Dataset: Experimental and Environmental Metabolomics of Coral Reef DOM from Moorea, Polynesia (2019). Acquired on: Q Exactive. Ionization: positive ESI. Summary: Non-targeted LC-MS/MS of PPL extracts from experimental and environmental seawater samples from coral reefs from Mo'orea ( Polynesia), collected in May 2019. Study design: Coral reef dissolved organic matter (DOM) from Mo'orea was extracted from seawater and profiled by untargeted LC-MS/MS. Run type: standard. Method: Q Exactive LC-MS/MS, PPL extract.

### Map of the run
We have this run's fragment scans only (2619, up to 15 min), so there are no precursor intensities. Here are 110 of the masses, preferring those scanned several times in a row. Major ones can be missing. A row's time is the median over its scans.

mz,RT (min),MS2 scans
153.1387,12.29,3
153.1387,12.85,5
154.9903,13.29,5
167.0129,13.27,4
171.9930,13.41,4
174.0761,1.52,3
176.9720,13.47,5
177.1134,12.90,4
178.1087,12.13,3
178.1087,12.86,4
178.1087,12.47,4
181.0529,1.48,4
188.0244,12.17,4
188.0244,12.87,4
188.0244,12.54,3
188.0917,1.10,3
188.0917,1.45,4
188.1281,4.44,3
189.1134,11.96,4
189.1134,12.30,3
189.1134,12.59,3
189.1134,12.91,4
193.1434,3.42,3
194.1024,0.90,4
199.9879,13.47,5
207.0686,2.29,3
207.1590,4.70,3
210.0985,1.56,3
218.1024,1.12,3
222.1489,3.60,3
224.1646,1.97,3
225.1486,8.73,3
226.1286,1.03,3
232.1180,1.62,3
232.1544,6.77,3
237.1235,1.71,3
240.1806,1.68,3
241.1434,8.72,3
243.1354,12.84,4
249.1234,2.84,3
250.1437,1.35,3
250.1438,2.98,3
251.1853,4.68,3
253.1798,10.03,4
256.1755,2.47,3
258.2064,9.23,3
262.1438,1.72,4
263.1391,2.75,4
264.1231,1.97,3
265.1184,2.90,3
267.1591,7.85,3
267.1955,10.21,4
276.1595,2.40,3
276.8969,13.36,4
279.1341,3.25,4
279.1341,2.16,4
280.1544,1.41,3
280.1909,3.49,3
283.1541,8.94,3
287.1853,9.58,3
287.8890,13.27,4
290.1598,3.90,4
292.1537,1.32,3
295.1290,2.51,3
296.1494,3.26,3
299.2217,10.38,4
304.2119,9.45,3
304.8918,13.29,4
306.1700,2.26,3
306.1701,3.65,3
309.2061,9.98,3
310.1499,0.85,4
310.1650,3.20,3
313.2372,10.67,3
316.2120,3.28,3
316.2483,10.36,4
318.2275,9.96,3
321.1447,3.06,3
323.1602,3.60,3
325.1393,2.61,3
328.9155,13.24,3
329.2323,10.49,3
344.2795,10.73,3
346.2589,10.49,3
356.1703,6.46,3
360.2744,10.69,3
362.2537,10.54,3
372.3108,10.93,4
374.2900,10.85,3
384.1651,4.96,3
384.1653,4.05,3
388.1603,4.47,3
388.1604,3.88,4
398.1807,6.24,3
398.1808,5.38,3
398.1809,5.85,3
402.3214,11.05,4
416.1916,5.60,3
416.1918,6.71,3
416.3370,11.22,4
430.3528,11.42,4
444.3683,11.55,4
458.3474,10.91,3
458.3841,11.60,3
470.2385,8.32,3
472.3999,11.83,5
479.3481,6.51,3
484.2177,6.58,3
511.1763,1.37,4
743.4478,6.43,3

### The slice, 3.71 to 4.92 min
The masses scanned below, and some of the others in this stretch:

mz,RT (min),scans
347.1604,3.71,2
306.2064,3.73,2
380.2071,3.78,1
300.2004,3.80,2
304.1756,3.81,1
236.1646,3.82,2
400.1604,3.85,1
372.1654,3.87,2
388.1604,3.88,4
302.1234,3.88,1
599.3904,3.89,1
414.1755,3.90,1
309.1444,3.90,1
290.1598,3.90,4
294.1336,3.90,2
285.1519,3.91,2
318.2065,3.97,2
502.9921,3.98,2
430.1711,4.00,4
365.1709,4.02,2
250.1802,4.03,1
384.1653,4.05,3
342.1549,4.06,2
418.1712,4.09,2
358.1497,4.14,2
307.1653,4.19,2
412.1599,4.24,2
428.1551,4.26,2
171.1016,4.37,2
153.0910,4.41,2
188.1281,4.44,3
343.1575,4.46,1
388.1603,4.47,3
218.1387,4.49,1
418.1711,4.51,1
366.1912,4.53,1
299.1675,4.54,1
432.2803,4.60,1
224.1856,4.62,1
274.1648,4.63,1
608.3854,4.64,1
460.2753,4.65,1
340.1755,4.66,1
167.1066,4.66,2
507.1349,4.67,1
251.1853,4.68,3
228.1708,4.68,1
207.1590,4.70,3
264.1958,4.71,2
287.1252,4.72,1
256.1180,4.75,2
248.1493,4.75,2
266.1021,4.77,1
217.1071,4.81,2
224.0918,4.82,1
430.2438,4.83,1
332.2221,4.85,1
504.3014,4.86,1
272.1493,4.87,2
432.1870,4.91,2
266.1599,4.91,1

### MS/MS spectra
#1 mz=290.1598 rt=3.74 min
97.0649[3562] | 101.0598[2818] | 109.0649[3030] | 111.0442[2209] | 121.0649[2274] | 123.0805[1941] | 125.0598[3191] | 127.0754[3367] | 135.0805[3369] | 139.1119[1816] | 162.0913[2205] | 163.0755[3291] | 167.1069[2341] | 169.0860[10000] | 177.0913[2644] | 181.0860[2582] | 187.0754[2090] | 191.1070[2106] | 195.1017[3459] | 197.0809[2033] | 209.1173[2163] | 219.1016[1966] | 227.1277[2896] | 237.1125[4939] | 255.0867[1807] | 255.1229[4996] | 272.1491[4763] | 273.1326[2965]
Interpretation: The ion is C13H24NO6+. Confidence 1.00.
Peak formulas, by exact mass: 97.0649 C6H9O+ loss of C7H15NO5; 101.0598 C5H9O2+ loss of C8H15NO4; 109.0649 C7H9O+ loss of C6H15NO5; 111.0442 C6H7O2+ loss of C7H17NO4; 121.0649 C8H9O+; 123.0805 C8H11O+ loss of C5H13NO5; 125.0598 C7H9O2+ loss of C6H15NO4; 127.0754 C7H11O2+ loss of C6H13NO4; 135.0805 C9H11O+; 139.1119 C9H15O+ loss of C4H9NO5; 162.0913 C10H12NO+; 163.0755 C10H11O2+; 167.1069 C10H15O2+ loss of C3H9NO4; 169.0860 C9H13O3+ loss of C4H11NO3; 177.0913 C11H13O2+; 181.0860 C10H13O3+; 187.0754 C12H11O2+; 191.1070 C12H15O2+; 195.1017 C11H15O3+; 197.0809 C10H13O4+; 209.1173 C12H17O3+; 219.1016 C13H15O3+; 227.1277 C12H19O4+ loss of CH5NO2; 237.1125 C13H17O4+ loss of 2 H2O + NH3; 255.1229 C13H19O5+ loss of H2O + NH3; 272.1491 C13H22NO5+ loss of H2O; 273.1326 C13H21O6+ loss of NH3

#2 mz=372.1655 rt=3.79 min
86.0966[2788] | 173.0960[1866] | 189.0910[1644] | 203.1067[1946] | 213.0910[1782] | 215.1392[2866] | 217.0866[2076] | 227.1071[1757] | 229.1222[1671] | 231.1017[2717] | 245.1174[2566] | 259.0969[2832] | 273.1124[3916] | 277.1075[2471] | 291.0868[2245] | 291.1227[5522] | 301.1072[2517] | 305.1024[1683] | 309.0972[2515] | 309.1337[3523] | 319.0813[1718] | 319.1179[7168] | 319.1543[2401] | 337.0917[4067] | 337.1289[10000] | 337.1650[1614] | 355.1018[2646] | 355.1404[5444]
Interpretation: The ion is C17H26NO8+. Confidence 1.00.
Peak formulas, by exact mass: 173.0960 C12H13O+ loss of C5H13NO7; 189.0910 C12H13O2+ loss of C5H13NO6; 203.1067 C13H15O2+ loss of C4H11NO6; 213.0910 C14H13O2+; 227.1071 C15H15O2+; 229.1222 C15H17O2+; 231.1017 C14H15O3+; 245.1174 C15H17O3+; 259.0969 C15H15O4+; 273.1124 C16H17O4+; 277.1075 C15H17O5+; 291.0868 C15H15O6+; 291.1227 C16H19O5+; 301.1072 C17H17O5+; 305.1024 C16H17O6+; 309.0972 C15H17O7+; 309.1337 C16H21O6+ loss of CH5NO2; 319.1179 C17H19O6+ loss of 2 H2O + NH3; 337.1289 C17H21O7+ loss of H2O + NH3

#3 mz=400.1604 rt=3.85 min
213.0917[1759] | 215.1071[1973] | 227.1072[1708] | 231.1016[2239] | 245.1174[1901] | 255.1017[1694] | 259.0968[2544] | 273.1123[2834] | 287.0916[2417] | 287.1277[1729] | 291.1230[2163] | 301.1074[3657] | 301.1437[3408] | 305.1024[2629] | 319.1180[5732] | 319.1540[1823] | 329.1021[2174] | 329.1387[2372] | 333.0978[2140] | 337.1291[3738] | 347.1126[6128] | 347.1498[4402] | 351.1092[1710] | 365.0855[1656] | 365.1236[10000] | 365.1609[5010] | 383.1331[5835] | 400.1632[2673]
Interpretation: Ion C18H26NO9+, likely [M+NH4]+ of C18H22O9; structure open. Confidence 0.98.
Peak formulas, by exact mass: 213.0917 C14H13O2+; 215.1071 C14H15O2+ loss of C4H11NO7; 227.1072 C15H15O2+; 231.1016 C14H15O3+ loss of C4H11NO6; 245.1174 C15H17O3+ loss of C3H9NO6; 255.1017 C16H15O3+; 259.0968 C15H15O4+; 273.1123 C16H17O4+; 287.0916 C16H15O5+; 287.1277 C17H19O4+; 291.1230 C16H19O5+ loss of C2H7NO4; 301.1074 C17H17O5+; 305.1024 C16H17O6+; 319.1180 C17H19O6+; 329.1021 C18H17O6+; 333.0978 C17H17O7+; 337.1291 C17H21O7+ loss of CH5NO2; 347.1126 C18H19O7+ loss of 2 H2O + NH3; 365.1236 C18H21O8+ loss of H2O + NH3; 383.1331 C18H23O9+ loss of NH3; 400.1632 C18H26NO9+ precursor

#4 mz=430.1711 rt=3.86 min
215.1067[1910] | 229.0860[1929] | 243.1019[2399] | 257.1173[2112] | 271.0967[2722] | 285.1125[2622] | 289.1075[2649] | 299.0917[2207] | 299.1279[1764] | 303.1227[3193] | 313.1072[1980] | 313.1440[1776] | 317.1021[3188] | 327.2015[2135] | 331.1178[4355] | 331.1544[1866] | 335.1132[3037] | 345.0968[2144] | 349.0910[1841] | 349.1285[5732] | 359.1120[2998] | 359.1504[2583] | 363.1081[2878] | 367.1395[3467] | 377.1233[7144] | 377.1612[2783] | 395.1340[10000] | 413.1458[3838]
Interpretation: Ion C19H28NO10+, likely [M+NH4]+ of C19H24O10; structure open. Confidence 0.94.
Peak formulas, by exact mass: 215.1067 C14H15O2+; 229.0860 C14H13O3+; 257.1173 C16H17O3+; 271.0967 C16H15O4+; 285.1125 C17H17O4+; 289.1075 C16H17O5+; 299.0917 C17H15O5+; 299.1279 C18H19O4+; 303.1227 C17H19O5+; 313.1072 C18H17O5+; 317.1021 C17H17O6+; 331.1178 C18H19O6+; 335.1132 C17H19O7+; 345.0968 C18H17O7+; 349.0910 C17H17O8+; 349.1285 C18H21O7+; 359.1120 C19H19O7+; 363.1081 C18H19O8+; 367.1395 C18H23O8+ loss of CH5NO2; 377.1233 C19H21O8+ loss of 2 H2O + NH3; 395.1340 C19H23O9+ loss of H2O + NH3

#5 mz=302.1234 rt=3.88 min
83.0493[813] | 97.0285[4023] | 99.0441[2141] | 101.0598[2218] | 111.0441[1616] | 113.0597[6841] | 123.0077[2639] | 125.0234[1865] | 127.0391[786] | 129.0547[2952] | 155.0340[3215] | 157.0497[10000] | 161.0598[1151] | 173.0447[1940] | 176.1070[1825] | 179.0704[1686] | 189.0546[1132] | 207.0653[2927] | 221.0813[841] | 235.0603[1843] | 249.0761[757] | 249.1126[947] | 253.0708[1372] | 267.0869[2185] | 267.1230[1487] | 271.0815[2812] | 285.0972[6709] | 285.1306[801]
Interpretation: Ion C13H20NO7+, likely [M+NH4]+ of C13H16O7; structure open. Confidence 0.99.
Peak formulas, by exact mass: 83.0493 C5H7O+; 97.0285 C5H5O2+; 99.0441 C5H7O2+; 101.0598 C5H9O2+; 111.0441 C6H7O2+ loss of C7H13NO5; 113.0597 C6H9O2+ loss of C7H11NO5; 125.0234 C6H5O3+ loss of C7H15NO4; 127.0391 C6H7O3+ loss of C7H13NO4; 129.0547 C6H9O3+ loss of C7H11NO4; 155.0340 C7H7O4+ loss of C6H13NO3; 157.0497 C7H9O4+ loss of C6H11NO3; 161.0598 C10H9O2+; 173.0447 C7H9O5+ loss of C6H11NO2; 176.1070 C11H14NO+ loss of C2H6O6; 179.0704 C10H11O3+ loss of C3H9NO4; 189.0546 C11H9O3+; 207.0653 C11H11O4+; 221.0813 C12H13O4+; 235.0603 C12H11O5+; 249.0761 C13H13O5+ loss of 2 H2O + NH3; 253.0708 C12H13O6+; 267.0869 C13H15O6+ loss of H2O + NH3; 271.0815 C12H15O7+ loss of CH5N; 285.0972 C13H17O7+ loss of NH3

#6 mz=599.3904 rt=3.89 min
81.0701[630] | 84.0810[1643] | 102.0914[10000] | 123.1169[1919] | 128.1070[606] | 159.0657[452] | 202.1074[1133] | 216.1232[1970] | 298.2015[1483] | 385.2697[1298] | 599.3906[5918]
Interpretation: Candidate ion formulas, none certain: C31H55N2O9+, score 0.64. Assuming C31H55N2O9+: fragment formulas: 385.2697 C20H37N2O5+, 298.2015 C16H28NO4+, 216.1232 C10H18NO4+, 202.1074 C9H16NO4+, 159.0657 C7H11O4+, 128.1070 C7H14NO+, 123.1169 C9H15+, 102.0914 C5H12NO+, 84.0810 C5H10N+, 81.0701 C6H9+.

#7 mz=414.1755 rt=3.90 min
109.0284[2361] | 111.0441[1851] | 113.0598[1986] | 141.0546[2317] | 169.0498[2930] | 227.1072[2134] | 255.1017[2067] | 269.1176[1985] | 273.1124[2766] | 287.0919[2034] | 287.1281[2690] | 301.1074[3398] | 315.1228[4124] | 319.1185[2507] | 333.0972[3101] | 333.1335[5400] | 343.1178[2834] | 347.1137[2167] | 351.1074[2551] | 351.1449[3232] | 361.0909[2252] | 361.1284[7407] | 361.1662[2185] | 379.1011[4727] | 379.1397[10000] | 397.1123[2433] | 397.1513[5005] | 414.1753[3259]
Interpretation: Ion C19H28NO9+, likely [M+NH4]+ of C19H24O9; structure open. Confidence 0.97.
Peak formulas, by exact mass: 109.0284 C6H5O2+; 111.0441 C6H7O2+; 113.0598 C6H9O2+; 141.0546 C7H9O3+; 169.0498 C8H9O4+; 227.1072 C15H15O2+; 255.1017 C16H15O3+; 269.1176 C17H17O3+; 273.1124 C16H17O4+; 287.0919 C16H15O5+; 287.1281 C17H19O4+; 301.1074 C17H17O5+; 315.1228 C18H19O5+; 319.1185 C17H19O6+; 333.0972 C17H17O7+; 333.1335 C18H21O6+; 343.1178 C19H19O6+; 347.1137 C18H19O7+; 351.1074 C17H19O8+; 351.1449 C18H23O7+ loss of CH5NO2; 361.1284 C19H21O7+ loss of 2 H2O + NH3; 379.1397 C19H23O8+ loss of H2O + NH3; 414.1753 C19H28NO9+ precursor

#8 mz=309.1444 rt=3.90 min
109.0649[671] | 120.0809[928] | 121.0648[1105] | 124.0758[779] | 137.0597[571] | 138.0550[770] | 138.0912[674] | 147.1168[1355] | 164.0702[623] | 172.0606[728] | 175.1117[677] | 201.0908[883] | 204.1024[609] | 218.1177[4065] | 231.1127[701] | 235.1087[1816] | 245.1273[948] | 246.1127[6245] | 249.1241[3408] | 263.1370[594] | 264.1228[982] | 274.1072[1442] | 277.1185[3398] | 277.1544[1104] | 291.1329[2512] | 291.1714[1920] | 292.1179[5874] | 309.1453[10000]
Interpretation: The ion is C15H21N2O5+. Confidence 0.99.
Peak formulas, by exact mass: 109.0649 C7H9O+; 120.0809 C8H10N+ loss of C7H11NO5; 121.0648 C8H9O+ loss of C7H12N2O4; 124.0758 C7H10NO+ loss of C8H11NO4; 137.0597 C8H9O2+ loss of C7H12N2O3; 138.0550 C7H8NO2+ loss of C8H13NO3; 138.0912 C8H12NO+ loss of C7H9NO4; 147.1168 C11H15+ loss of C4H6N2O5; 164.0702 C9H10NO2+ loss of C6H11NO3; 172.0606 C7H10NO4+ loss of C8H11NO; 175.1117 C12H15O+ loss of C3H6N2O4; 201.0908 C13H13O2+ loss of C2H8N2O3; 204.1024 C12H14NO2+ loss of C3H7NO3; 218.1177 C13H16NO2+ loss of C2H5NO3; 231.1127 C13H15N2O2+ loss of C2H6O3; 235.1087 C12H15N2O3+ loss of C3H6O2; 246.1127 C14H16NO3+ loss of CH5NO2; 249.1241 C13H17N2O3+ loss of C2H4O2; 264.1228 C14H18NO4+ loss of CH3NO; 274.1072 C15H16NO4+ loss of H2O + NH3; 277.1185 C14H17N2O4+ loss of CH4O; 292.1179 C15H18NO5+ loss of NH3; 309.1453 C15H21N2O5+ precursor

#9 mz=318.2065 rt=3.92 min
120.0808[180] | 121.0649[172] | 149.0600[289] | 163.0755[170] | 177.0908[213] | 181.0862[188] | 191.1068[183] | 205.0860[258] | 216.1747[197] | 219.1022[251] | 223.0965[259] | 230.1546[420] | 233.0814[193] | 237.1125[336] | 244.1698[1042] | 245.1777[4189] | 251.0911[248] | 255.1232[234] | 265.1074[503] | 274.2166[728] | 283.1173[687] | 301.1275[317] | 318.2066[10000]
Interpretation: The ion is C19H28NO3+. Confidence 1.00.
Peak formulas, by exact mass: 120.0808 C8H10N+ loss of C11H18O3; 121.0649 C8H9O+ loss of C11H19NO2; 149.0600 C9H9O2+ loss of C10H19NO; 163.0755 C10H11O2+ loss of C9H17NO; 177.0908 C11H13O2+ loss of C8H15NO; 181.0862 C10H13O3+ loss of C9H15N; 191.1068 C12H15O2+ loss of C7H13NO; 205.0860 C12H13O3+ loss of C7H15N; 216.1747 C15H22N+ loss of C4H6O3; 219.1022 C13H15O3+ loss of C6H13N; 230.1546 C15H20NO+ loss of C4H8O2; 244.1698 C16H22NO+ loss of C3H6O2; 245.1777 C16H23NO+•; 274.2166 C18H28NO+ loss of CO2; 318.2066 C19H28NO3+ precursor

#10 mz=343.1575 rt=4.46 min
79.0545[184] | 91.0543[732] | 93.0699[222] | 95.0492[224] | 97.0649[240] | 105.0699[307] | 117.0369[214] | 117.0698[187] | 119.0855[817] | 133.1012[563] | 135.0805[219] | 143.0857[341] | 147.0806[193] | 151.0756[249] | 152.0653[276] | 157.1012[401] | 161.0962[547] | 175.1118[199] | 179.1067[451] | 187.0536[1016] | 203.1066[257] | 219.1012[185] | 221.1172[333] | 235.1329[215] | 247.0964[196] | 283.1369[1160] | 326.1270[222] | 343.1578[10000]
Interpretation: Losses from the precursor: C2H4O2 to 283.1369. By mass alone: 157.1012 C12H13+, 151.0756 C9H11O2+, 143.0857 C11H11+, 135.0805 C9H11O+, 133.1012 C10H13+, 119.0855 C9H11+, 117.0698 C9H9+, 105.0699 C8H9+, 97.0649 C6H9O+, 95.0492 C6H7O+, 93.0699 C7H9+, 91.0543 C7H7+, 79.0545 C6H7+. Often a marker: 91.0543 (benzyl or tropylium); isomers are possible.

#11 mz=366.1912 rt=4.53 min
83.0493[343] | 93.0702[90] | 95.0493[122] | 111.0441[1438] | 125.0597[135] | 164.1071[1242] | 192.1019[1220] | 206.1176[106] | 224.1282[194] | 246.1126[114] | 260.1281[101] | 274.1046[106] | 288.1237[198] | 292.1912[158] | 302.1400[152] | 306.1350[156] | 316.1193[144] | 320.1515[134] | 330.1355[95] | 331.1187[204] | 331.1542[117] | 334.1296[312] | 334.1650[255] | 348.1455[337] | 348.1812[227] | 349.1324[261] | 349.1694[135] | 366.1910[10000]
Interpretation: Ion C19H28NO6+, likely [M+H]+ of C19H27NO6; structure open. Confidence 0.85.
Peak formulas, by exact mass: 83.0493 C5H7O+; 93.0702 C7H9+; 95.0493 C6H7O+; 111.0441 C6H7O2+; 125.0597 C7H9O2+; 164.1071 C10H14NO+; 192.1019 C11H14NO2+ loss of C8H14O4; 206.1176 C12H16NO2+ loss of C7H12O4; 224.1282 C12H18NO3+ loss of C7H10O3; 246.1126 C14H16NO3+ loss of C5H12O3; 260.1281 C15H18NO3+ loss of C4H10O3; 288.1237 C16H18NO4+; 292.1912 C17H26NO3+ loss of C2H2O3; 331.1542 C19H23O5+ loss of H2O + NH3; 334.1650 C18H24NO5+ loss of CH4O; 348.1812 C19H26NO5+ loss of H2O; 366.1910 C19H28NO6+ precursor

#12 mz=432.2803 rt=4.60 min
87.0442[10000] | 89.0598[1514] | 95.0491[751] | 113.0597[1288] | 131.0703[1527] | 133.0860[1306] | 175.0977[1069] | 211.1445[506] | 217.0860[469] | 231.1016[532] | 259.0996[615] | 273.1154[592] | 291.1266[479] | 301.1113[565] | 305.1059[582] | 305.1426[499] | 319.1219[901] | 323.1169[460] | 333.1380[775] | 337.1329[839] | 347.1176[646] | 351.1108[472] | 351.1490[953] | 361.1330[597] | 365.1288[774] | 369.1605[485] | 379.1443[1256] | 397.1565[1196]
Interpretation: Likely Nonaethylene glycol, OCCOCCOCCOCCOCCOCCOCCOCCOCCO or a close isomer (C18H38O10, [M+NH4]+). Confidence 0.85.
Chance of each structure for C18H38O10 [M+NH4]+: Nonaethylene glycol, OCCOCCOCCOCCOCCOCCOCCOCCOCCO (0.37); none of these (0.63)
Peak formulas, by exact mass: 87.0442 C4H7O2+; 89.0598 C4H9O2+; 95.0491 C6H7O+; 113.0597 C6H9O2+; 131.0703 C6H11O3+; 133.0860 C6H13O3+; 217.0860 C13H13O3+; 231.1016 C14H15O3+

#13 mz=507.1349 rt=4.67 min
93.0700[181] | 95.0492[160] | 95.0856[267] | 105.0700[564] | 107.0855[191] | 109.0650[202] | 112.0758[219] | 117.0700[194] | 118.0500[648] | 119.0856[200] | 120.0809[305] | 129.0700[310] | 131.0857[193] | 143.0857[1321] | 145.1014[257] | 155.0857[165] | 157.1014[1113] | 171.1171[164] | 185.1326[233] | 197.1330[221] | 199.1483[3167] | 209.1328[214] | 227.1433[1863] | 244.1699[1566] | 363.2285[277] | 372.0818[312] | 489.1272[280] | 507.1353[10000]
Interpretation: By mass alone: 171.1171 C13H15+, 157.1014 C12H13+, 155.0857 C12H11+, 145.1014 C11H13+, 143.0857 C11H11+, 131.0857 C10H11+, 129.0700 C10H9+, 120.0809 C8H10N+, 119.0856 C9H11+, 118.0500 C4H8NO3+, 117.0700 C9H9+, 112.0758 C6H10NO+, 109.0650 C7H9O+, 107.0855 C8H11+, 105.0700 C8H9+, 95.0856 C7H11+, 95.0492 C6H7O+, 93.0700 C7H9+.

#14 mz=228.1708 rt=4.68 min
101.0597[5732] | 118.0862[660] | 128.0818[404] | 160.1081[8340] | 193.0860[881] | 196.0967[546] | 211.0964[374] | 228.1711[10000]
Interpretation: Ion C11H22N3O2+, likely [M+H]+ of C11H21N3O2; structure open. Confidence 0.88. Likely class: Fatty Acyls.
Chance of each structure for C11H21N3O2 [M+H]+: COC(=O)CCCN(CC=C(C)C)C(=N)N (in silico) (0.14); none of these (0.86)
Peak formulas, by exact mass: 101.0597 C5H9O2+ loss of C6H13N3; 118.0862 C5H12NO2+ loss of C6H10N2; 128.0818 C5H10N3O+ loss of C6H12O; 160.1081 C6H14N3O2+ loss of C5H8; 228.1711 C11H22N3O2+ precursor

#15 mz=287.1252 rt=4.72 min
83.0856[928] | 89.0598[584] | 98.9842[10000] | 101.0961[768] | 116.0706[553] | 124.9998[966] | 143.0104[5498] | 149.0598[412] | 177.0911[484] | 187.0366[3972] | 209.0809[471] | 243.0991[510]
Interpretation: Ion C10H24O7P+, likely [M+H]+ of C10H23O7P; structure open. Confidence 0.85. Likely class: Organic phosphoric acids and derivatives.
Chance of each structure for C10H23O7P [M+H]+: O=P(OCCO)(OCCO)OCCCCCCO (in silico) (0.06); CCCCOCCOP(=O)(OCCO)OCCO (in silico) (0.05); none of these (0.89)
Peak formulas, by exact mass: 83.0856 C6H11+; 89.0598 C4H9O2+ loss of C6H15O5P; 98.9842 H4O4P+ loss of C10H20O3; 101.0961 C6H13O+ loss of C4H11O6P; 124.9998 C2H6O4P+ loss of C8H18O3; 143.0104 C2H8O5P+ loss of C8H16O2; 149.0598 C9H9O2+; 187.0366 C4H12O6P+ loss of C6H12O; 243.0991 C8H20O6P+ loss of C2H4O

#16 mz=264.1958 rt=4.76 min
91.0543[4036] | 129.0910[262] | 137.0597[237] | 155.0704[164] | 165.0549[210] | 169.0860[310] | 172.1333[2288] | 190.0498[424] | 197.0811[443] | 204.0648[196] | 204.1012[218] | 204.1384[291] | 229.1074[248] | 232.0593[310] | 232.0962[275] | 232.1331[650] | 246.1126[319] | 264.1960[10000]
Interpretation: Ion C16H26NO2+, likely [M]+ of C16H26NO2; structure open. Confidence 0.71.
Peak formulas, by exact mass: 91.0543 C7H7+ loss of C9H19NO2; 129.0910 C7H13O2+ loss of C9H13N; 137.0597 C8H9O2+ loss of C8H17N; 172.1333 C9H18NO2+ loss of C7H8; 204.1384 C13H18NO+ loss of C3H8O; 264.1960 C16H26NO2+ precursor

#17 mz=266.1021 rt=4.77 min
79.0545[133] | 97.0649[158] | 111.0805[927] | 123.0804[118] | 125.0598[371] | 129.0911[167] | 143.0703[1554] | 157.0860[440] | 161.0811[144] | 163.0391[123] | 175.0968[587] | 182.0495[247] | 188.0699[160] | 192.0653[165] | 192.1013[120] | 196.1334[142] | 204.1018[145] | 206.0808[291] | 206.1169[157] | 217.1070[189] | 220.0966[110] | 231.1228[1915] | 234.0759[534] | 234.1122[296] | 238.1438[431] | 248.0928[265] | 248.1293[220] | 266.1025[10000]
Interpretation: Best ion formula, uncertain: C13H16NO5+. This spectrum alone may not be enough to confirm it. Confidence 0.61.
Peak formulas, by exact mass: 79.0545 C6H7+ loss of C7H9NO5; 97.0649 C6H9O+ loss of C7H7NO4; 111.0805 C7H11O+ loss of C6H5NO4; 123.0804 C8H11O+ loss of C5H5NO4; 125.0598 C7H9O2+ loss of C6H7NO3; 129.0911 C7H13O2+ loss of C6H3NO3; 143.0703 C7H11O3+ loss of C6H5NO2; 157.0860 C8H13O3+ loss of C5H3NO2; 161.0811 C7H13O4+ loss of C6H3NO; 163.0391 C9H7O3+ loss of C4H9NO2; 188.0699 C11H10NO2+ loss of C2H6O3; 192.0653 C10H10NO3+ loss of C3H6O2; 192.1013 C11H14NO2+ loss of C2H2O3; 204.1018 C12H14NO2+ loss of CH2O3; 206.0808 C11H12NO3+ loss of C2H4O2; 220.0966 C12H14NO3+ loss of CH2O2; 234.0759 C12H12NO4+ loss of CH4O; 248.0928 C13H14NO4+ loss of H2O; 266.1025 C13H16NO5+ precursor

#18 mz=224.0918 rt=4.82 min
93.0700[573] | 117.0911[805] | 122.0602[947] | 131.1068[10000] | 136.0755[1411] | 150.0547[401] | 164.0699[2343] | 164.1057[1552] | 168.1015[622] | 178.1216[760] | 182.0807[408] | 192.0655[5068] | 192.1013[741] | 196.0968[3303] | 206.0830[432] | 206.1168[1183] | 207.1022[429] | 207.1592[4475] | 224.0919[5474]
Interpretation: Best ion formula, uncertain: C11H14NO4+. This spectrum alone may not be enough to confirm it.

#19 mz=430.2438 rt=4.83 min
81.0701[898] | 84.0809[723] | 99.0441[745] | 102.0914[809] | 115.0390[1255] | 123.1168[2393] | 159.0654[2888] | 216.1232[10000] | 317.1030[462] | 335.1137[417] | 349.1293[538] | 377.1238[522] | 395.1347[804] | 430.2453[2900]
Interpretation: Tentatively COC(=O)CCC(=O)OCCN1C(C)(C)CC(OC(=O)CCC(=O)OC)CC1(C)C or a related isomer (C21H35NO8, [M+H]+). Confidence 0.52. Likely class: Carboxylic acids and derivatives.
Chance of each structure for C21H35NO8 [M+H]+: COC(=O)CCC(=O)OCCN1C(C)(C)CC(OC(=O)CCC(=O)OC)CC1(C)C (0.27); CC1(C)CC(OC(=O)CCCC(=O)O)CC(C)(C)N1CCOC(=O)CCCC(=O)O (in silico) (0.03); none of these (0.70)
Peak formulas, by exact mass: 81.0701 C6H9+; 84.0809 C5H10N+; 99.0441 C5H7O2+; 102.0914 C5H12NO+; 115.0390 C5H7O3+; 123.1168 C9H15+; 159.0654 C7H11O4+; 216.1232 C10H18NO4+; 430.2453 C21H36NO8+ precursor

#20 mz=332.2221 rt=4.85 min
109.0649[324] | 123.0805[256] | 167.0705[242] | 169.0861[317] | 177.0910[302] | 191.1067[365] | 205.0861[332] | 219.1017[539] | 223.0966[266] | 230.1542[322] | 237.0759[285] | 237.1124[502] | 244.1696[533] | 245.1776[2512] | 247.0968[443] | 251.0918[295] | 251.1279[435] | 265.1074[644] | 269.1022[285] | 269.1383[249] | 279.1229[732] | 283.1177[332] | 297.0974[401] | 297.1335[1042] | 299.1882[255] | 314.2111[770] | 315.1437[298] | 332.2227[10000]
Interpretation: The ion is C20H30NO3+. Confidence 0.97.
Peak formulas, by exact mass: 109.0649 C7H9O+; 123.0805 C8H11O+; 167.0705 C9H11O3+ loss of C11H19N; 169.0861 C9H13O3+ loss of C11H17N; 177.0910 C11H13O2+ loss of C9H17NO; 191.1067 C12H15O2+ loss of C8H15NO; 205.0861 C12H13O3+ loss of C8H17N; 219.1017 C13H15O3+ loss of C7H15N; 230.1542 C15H20NO+ loss of C5H10O2; 244.1696 C16H22NO+ loss of C4H8O2; 245.1776 C16H23NO+•; 299.1882 C19H25NO2+•; 314.2111 C20H28NO2+ loss of H2O; 332.2227 C20H30NO3+ precursor

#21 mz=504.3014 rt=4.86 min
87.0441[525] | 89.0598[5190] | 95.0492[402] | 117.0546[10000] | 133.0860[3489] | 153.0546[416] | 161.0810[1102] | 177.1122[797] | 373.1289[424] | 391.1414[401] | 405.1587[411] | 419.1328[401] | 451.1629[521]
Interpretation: Tentatively COC(=O)COCCOCCOCCOCCOCCOCCOCCOCCOCCO or a related isomer (C21H42O12, [M+NH4]+). Confidence 0.51. Likely class: Carboxylic acids and derivatives.
Chance of each structure for C21H42O12 [M+NH4]+: COC(=O)COCCOCCOCCOCCOCCOCCOCCOCCOCCO (0.30); none of these (0.70)
Peak formulas, by exact mass: 87.0441 C4H7O2+; 89.0598 C4H9O2+; 95.0492 C6H7O+; 117.0546 C5H9O3+; 133.0860 C6H13O3+; 153.0546 C8H9O3+; 161.0810 C7H13O4+; 177.1122 C8H17O4+

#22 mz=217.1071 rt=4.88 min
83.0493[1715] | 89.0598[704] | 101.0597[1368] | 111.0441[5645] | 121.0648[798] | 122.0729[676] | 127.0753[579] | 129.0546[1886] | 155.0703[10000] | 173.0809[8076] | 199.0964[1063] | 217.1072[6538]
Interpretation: The ion is C10H17O5+. Possibly formed in the source. Confidence 0.99.
Peak formulas, by exact mass: 83.0493 C5H7O+ loss of C5H10O4; 89.0598 C4H9O2+ loss of C6H8O3; 101.0597 C5H9O2+ loss of C5H8O3; 111.0441 C6H7O2+ loss of C4H10O3; 121.0648 C8H9O+; 127.0753 C7H11O2+ loss of C3H6O3; 129.0546 C6H9O3+ loss of C4H8O2; 155.0703 C8H11O3+ loss of C2H6O2; 173.0809 C8H13O4+ loss of C2H4O; 199.0964 C10H15O4+ loss of H2O; 217.1072 C10H17O5+ precursor

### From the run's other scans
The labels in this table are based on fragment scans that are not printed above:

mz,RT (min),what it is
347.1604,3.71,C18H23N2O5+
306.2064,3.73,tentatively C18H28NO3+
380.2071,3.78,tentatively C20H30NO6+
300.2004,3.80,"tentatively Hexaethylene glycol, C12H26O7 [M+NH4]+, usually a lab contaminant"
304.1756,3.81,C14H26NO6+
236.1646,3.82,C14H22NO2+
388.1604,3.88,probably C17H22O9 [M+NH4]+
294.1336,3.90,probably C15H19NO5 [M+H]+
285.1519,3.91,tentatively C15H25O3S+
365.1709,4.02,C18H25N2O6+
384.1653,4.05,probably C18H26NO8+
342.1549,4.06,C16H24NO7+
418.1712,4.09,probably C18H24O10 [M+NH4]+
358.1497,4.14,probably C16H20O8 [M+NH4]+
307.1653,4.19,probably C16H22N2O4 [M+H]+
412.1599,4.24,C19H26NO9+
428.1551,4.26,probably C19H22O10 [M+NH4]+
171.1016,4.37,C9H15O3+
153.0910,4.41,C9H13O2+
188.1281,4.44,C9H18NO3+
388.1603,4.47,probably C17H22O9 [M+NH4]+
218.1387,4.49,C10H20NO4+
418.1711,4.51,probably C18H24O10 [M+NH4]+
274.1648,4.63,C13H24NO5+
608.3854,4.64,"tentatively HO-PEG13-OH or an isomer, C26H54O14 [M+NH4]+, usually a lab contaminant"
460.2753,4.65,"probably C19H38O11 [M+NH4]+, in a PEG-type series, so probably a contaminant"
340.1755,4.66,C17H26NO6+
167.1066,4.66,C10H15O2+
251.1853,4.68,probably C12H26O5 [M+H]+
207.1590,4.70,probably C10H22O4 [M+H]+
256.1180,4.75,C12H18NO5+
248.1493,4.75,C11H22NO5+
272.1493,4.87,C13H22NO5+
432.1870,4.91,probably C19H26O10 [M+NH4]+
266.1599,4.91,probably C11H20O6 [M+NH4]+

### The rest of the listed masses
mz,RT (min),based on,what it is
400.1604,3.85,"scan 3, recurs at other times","probably C18H22O9 [M+NH4]+ (perhaps background, or a peak's tail)"
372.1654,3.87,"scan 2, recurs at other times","C17H26NO8+ (perhaps background, or a peak's tail)"
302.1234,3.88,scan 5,probably C13H16O7 [M+NH4]+
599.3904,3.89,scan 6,unknown
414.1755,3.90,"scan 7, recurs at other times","probably C19H24O9 [M+NH4]+ (perhaps background, or a peak's tail)"
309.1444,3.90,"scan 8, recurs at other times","C15H21N2O5+ (perhaps background, or a peak's tail)"
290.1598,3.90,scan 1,C13H24NO6+
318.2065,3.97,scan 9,C19H28NO3+
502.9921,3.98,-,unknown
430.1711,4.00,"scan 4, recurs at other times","probably C19H24O10 [M+NH4]+ (perhaps background, or a peak's tail)"
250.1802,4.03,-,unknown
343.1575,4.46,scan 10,unknown
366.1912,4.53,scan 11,probably C19H27NO6 [M+H]+
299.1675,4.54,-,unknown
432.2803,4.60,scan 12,"likely Nonaethylene glycol or an isomer, C18H38O10 [M+NH4]+, usually a lab contaminant"
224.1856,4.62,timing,probably [M+NH4]+ of the molecule that gives 207.1590 (C10H22O4)
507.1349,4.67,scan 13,unknown
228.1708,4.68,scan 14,probably C11H21N3O2 [M+H]+
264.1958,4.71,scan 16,probably C16H26NO2 [M]+
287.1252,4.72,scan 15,probably C10H23O7P [M+H]+
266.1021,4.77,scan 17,tentatively C13H16NO5+
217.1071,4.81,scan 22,C10H17O5+
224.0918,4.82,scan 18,tentatively C11H14NO4+
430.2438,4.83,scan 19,"tentatively COC(=O)CCC(=O)OCCN1C(C)(C)CC(OC(=O)CCC(=O)OC)CC1(C)C or an isomer, C21H35NO8 [M+H]+, usually a lab contaminant"
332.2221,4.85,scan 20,C20H30NO3+
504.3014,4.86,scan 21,"tentatively COC(=O)COCCOCCOCCOCCOCCOCCOCCOCCOCCO or an isomer, C21H42O12 [M+NH4]+, usually a lab contaminant"

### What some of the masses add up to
- At 4.70 min, 2 masses probably come from one molecule, C10H22O4: 207.1590 [M+H]+ and 224.1856 [M+NH4]+.